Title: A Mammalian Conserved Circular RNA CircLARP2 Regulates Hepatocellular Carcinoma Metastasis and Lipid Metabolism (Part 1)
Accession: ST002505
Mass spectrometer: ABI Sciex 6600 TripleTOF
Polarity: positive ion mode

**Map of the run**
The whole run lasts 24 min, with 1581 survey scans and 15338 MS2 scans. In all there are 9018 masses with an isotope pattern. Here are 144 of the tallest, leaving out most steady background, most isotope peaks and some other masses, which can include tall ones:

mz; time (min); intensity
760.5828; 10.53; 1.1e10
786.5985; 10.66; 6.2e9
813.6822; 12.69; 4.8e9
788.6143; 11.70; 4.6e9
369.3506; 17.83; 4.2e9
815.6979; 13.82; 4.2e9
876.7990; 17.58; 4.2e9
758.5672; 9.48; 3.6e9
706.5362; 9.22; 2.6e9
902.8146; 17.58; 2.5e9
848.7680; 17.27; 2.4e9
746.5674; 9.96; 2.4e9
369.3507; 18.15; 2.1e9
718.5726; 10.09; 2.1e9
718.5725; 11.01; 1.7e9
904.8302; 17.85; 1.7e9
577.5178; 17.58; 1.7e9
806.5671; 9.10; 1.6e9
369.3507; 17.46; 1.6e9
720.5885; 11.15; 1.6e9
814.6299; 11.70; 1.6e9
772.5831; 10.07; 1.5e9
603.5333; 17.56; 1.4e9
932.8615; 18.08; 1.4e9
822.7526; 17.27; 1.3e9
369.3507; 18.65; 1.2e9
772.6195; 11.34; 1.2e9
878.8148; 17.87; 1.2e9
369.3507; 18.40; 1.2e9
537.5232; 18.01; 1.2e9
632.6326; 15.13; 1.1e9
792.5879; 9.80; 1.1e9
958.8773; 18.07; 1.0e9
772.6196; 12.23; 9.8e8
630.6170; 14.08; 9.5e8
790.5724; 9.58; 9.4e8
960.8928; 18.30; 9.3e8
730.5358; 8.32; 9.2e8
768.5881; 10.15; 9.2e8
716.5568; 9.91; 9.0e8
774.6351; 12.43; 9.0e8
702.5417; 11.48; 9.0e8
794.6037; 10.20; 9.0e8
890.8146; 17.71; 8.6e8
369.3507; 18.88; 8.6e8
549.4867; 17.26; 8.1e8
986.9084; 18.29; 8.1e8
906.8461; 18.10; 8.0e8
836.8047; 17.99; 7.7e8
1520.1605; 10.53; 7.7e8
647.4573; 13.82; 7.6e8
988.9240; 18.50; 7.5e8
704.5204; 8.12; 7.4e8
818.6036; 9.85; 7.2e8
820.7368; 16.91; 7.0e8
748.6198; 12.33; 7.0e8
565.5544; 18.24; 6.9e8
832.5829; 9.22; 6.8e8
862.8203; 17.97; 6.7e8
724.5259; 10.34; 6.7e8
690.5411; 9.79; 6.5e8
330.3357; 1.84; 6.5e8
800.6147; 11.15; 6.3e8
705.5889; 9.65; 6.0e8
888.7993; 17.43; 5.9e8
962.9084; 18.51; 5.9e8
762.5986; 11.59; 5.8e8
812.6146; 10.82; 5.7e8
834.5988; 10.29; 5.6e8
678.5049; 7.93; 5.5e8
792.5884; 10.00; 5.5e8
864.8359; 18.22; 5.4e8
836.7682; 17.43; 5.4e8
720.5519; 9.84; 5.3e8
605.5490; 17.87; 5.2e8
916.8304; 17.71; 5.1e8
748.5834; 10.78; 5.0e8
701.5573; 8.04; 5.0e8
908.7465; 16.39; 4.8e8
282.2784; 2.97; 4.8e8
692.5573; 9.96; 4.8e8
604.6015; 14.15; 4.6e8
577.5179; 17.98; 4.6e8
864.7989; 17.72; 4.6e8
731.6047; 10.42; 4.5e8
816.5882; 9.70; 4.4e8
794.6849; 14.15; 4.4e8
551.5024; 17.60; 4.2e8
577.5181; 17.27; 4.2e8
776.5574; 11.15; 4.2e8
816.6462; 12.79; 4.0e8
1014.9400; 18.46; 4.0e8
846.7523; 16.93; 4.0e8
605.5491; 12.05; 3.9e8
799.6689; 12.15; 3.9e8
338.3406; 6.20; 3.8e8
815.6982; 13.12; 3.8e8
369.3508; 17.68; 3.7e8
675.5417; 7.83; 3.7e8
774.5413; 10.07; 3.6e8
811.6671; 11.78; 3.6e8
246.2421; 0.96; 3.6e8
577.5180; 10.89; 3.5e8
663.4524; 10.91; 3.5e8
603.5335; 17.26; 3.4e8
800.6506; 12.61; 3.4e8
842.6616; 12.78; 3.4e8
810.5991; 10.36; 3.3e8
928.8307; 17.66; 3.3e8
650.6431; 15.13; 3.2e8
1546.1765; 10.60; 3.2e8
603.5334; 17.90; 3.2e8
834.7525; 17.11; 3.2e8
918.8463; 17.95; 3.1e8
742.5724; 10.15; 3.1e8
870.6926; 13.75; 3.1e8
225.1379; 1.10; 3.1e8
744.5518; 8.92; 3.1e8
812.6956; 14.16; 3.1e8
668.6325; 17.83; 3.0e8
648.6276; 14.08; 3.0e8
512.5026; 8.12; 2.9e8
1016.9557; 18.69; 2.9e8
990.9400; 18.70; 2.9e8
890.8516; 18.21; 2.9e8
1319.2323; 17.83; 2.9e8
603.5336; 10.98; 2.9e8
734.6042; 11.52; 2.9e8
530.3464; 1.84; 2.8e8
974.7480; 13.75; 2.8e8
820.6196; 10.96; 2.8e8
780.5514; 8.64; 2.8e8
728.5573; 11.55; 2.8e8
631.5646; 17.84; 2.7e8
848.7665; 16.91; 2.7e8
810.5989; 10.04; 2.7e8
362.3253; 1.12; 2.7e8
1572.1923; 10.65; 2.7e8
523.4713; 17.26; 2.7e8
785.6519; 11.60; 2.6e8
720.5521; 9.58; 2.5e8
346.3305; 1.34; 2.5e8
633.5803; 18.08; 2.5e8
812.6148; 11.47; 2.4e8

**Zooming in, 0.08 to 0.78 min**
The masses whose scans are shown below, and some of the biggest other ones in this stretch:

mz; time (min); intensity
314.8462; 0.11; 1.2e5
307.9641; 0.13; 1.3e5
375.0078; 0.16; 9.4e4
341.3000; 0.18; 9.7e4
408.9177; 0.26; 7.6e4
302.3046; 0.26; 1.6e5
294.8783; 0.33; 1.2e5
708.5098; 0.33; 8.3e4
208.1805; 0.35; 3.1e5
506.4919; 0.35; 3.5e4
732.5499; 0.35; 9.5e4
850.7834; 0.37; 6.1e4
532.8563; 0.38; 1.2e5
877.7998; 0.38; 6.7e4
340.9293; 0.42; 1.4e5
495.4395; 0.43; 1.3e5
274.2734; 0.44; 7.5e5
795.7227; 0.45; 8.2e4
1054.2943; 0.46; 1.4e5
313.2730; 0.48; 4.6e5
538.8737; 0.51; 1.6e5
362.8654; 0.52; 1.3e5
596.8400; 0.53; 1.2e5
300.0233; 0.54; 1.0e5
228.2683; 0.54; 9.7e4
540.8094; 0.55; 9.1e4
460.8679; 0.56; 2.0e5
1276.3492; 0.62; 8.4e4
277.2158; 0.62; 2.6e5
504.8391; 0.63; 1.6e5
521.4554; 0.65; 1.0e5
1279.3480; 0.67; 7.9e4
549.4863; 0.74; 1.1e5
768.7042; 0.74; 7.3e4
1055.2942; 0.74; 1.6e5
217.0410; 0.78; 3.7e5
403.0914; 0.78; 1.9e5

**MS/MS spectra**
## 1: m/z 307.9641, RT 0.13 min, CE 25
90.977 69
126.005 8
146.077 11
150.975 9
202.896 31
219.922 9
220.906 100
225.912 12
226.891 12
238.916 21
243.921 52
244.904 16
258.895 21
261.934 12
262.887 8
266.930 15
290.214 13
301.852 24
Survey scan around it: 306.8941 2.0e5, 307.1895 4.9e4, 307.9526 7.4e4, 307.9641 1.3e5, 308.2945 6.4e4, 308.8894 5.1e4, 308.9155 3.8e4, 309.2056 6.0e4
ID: Likely inorganic or metal-containing ion. Estimated probability 0.80. The spectrum may be mixed.

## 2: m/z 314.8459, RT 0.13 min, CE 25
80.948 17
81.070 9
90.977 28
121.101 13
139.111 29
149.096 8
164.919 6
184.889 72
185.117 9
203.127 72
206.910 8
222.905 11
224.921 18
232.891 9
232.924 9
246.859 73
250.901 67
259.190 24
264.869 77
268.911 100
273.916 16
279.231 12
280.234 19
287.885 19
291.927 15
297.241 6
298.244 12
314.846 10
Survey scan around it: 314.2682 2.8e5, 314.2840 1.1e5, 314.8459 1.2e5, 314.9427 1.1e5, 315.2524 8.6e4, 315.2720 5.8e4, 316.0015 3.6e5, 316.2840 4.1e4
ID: Likely inorganic or metal-containing ion. Estimated probability 0.65. The spectrum may be mixed.

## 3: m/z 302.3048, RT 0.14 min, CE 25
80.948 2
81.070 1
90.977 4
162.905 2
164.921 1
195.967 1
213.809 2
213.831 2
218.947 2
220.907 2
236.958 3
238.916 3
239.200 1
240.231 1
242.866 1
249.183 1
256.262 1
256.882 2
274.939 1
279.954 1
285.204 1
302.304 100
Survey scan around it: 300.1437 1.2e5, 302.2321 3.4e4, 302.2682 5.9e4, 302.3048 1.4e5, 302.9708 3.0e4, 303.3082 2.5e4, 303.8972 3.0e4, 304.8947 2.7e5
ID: Ion formula probably C18H40NO2+.

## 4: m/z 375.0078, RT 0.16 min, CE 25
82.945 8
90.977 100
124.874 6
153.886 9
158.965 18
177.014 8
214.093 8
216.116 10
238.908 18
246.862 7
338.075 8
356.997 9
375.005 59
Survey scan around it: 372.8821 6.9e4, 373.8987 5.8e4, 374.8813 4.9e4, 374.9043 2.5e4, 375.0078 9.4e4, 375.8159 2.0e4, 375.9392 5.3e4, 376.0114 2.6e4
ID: Likely inorganic or metal-containing ion. Estimated probability 0.65.

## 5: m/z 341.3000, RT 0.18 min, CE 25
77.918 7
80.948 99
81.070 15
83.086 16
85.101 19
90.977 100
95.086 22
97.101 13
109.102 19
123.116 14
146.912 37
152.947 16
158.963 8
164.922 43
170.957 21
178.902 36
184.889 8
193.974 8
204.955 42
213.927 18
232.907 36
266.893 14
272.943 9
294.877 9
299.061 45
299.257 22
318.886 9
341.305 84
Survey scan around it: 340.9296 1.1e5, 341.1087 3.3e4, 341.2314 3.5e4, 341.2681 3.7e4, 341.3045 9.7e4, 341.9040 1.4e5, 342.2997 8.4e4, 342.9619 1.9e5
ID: Low-mass fragments fit 109.102 C8H13+, 97.101 C7H13+, 95.086 C7H11+, 85.101 C6H13+, 83.086 C6H11+, 81.070 C6H9+. No formula scored well. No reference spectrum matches.

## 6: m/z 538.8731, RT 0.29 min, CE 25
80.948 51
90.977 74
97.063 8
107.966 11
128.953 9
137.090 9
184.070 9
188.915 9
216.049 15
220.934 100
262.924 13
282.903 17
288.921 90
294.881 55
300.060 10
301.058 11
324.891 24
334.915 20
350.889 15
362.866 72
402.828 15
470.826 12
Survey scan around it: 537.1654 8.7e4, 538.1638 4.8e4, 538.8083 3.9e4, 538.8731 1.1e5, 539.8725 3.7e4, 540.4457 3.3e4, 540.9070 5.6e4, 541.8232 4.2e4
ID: Likely inorganic or metal-containing ion. Estimated probability 0.80.

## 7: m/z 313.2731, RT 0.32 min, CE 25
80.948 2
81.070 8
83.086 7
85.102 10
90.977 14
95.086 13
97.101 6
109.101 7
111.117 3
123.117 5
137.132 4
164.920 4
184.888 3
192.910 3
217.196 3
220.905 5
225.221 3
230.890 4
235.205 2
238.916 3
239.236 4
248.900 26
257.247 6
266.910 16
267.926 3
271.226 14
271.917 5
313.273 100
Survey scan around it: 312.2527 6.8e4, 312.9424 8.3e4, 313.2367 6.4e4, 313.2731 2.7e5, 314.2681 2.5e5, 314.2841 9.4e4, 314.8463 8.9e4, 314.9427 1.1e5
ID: Composition C19H37O3+; not identified further.

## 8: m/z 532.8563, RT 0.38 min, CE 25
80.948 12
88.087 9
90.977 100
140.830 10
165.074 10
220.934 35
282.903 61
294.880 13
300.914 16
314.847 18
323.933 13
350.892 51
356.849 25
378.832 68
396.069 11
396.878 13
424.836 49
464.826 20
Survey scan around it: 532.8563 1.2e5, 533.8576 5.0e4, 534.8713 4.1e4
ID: Likely inorganic or metal-containing ion. Estimated probability 0.80.

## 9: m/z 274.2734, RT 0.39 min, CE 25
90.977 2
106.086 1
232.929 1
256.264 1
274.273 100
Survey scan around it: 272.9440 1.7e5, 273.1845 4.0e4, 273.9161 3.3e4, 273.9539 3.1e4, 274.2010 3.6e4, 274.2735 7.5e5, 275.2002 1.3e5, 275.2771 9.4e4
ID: Ion formula probably C16H36NO2+.

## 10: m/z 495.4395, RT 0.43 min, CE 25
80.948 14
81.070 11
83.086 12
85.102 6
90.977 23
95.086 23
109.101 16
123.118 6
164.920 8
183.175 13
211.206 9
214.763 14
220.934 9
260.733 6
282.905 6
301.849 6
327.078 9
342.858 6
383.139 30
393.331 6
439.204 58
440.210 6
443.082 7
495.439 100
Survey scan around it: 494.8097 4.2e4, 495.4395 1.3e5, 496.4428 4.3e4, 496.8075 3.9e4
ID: Low-mass fragments fit 109.101 C8H13+, 95.086 C7H11+, 85.102 C6H13+, 81.070 C6H9+. No formula scored well. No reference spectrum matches.

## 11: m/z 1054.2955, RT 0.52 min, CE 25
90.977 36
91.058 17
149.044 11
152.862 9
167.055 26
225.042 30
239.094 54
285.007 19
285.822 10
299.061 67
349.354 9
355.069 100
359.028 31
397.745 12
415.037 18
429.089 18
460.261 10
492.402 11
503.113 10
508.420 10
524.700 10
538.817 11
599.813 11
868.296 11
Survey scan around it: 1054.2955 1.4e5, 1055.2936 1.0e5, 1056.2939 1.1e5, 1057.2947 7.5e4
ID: Likely siloxane background ion. Estimated probability 0.95.

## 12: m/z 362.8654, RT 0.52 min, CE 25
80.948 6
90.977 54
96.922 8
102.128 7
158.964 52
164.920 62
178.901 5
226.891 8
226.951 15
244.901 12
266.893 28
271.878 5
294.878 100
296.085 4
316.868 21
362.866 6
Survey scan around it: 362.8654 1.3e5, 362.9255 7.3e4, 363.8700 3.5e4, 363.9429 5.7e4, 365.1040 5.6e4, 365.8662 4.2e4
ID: Likely inorganic or metal-containing ion. Estimated probability 0.80.

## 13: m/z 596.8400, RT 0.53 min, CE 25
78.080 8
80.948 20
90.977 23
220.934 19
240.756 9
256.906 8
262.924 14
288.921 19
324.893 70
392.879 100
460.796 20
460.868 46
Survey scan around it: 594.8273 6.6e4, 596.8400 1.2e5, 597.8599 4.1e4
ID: Likely inorganic or metal-containing ion. Estimated probability 0.65.

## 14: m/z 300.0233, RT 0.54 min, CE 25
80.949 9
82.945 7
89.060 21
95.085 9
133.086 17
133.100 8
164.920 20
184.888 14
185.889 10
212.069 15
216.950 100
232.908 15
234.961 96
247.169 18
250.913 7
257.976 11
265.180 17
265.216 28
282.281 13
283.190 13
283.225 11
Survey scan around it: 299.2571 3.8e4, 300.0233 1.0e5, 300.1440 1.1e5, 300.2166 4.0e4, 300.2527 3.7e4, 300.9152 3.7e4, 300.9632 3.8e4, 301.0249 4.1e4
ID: Low-mass fragments fit 95.085 C7H11+, 89.060 C4H9O2+. Commonly read as 89.060 (polyethylene glycol unit), though other structures fit. No formula scored well. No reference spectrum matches. The spectrum may be mixed.

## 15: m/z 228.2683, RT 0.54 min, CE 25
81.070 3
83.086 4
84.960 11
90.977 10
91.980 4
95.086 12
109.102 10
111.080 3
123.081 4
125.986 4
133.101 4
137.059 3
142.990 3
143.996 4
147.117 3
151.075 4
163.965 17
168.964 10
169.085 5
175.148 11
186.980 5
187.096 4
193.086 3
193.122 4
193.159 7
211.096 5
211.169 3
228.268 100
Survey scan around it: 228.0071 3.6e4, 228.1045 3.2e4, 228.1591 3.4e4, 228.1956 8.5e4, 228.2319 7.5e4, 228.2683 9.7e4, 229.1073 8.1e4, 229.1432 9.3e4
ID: Ion formula probably C15H34N+. This spectrum alone may not be enough to confirm it. The spectrum may be mixed.

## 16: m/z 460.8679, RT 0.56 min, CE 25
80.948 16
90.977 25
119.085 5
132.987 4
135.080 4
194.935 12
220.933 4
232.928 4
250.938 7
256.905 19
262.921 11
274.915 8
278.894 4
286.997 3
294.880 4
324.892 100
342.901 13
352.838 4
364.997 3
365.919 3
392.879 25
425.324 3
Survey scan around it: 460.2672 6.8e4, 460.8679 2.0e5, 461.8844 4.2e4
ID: Likely inorganic or metal-containing ion. Estimated probability 0.80.

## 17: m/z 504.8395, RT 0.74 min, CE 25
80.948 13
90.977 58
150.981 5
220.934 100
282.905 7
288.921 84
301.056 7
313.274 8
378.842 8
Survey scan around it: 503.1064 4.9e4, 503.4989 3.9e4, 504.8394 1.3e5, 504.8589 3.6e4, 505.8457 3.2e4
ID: Likely inorganic or metal-containing ion. Estimated probability 0.80.

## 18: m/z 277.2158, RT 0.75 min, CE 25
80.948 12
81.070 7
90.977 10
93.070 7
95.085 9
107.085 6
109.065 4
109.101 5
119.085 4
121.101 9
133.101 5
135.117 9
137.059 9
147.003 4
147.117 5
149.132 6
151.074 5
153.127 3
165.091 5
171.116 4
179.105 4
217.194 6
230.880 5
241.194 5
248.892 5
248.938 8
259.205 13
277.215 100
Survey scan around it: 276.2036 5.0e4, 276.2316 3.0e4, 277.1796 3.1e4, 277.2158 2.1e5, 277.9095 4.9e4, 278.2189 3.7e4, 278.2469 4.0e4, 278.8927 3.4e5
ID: Composition C18H29O2+; not identified further. Estimated probability 1.00.
Fragment ions: 277.215 C18H29O2+ precursor; 259.205 C18H27O+; 165.091 C10H13O2+; 153.127 C10H17O+; 149.132 C11H17+; 147.117 C11H15+; 137.059 C8H9O2+; 135.117 C10H15+; 133.101 C10H13+; 121.101 C9H13+; 119.085 C9H11+; 109.101 C8H13+; 109.065 C7H9O+; 107.085 C8H11+; 95.085 C7H11+; 93.070 C7H9+; 81.070 C6H9+

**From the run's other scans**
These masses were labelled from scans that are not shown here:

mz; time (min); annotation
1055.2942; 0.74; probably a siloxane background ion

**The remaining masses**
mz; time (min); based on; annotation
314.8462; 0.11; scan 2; probably an inorganic or metal-containing ion
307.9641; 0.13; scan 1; probably an inorganic or metal-containing ion
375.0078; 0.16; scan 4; probably an inorganic or metal-containing ion
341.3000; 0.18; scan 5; not assigned
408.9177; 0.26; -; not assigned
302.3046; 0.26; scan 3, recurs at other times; tentatively C18H40NO2+ (perhaps background, or a peak's tail)
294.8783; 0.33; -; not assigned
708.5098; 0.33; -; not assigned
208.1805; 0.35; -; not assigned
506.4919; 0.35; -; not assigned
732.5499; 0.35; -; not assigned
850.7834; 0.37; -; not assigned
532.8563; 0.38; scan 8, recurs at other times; probably an inorganic or metal-containing ion (perhaps background, or a peak's tail)
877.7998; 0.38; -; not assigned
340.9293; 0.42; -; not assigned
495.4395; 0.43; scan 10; not assigned
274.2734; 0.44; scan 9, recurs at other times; tentatively C16H36NO2+ (perhaps background, or a peak's tail)
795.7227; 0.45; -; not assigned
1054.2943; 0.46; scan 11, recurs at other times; probably a siloxane background ion (perhaps background, or a peak's tail)
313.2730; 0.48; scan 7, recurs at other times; probably C19H37O3+ (perhaps background, or a peak's tail)
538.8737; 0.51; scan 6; probably an inorganic or metal-containing ion
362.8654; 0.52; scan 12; probably an inorganic or metal-containing ion
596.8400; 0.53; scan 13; probably an inorganic or metal-containing ion
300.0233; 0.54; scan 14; not assigned
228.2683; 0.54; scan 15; tentatively C15H34N+ (the spectrum may be mixed)
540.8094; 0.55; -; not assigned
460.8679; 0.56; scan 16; probably an inorganic or metal-containing ion
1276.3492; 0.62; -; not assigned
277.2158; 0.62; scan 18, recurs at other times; C18H29O2+ (perhaps background, or a peak's tail)
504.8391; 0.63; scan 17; probably an inorganic or metal-containing ion
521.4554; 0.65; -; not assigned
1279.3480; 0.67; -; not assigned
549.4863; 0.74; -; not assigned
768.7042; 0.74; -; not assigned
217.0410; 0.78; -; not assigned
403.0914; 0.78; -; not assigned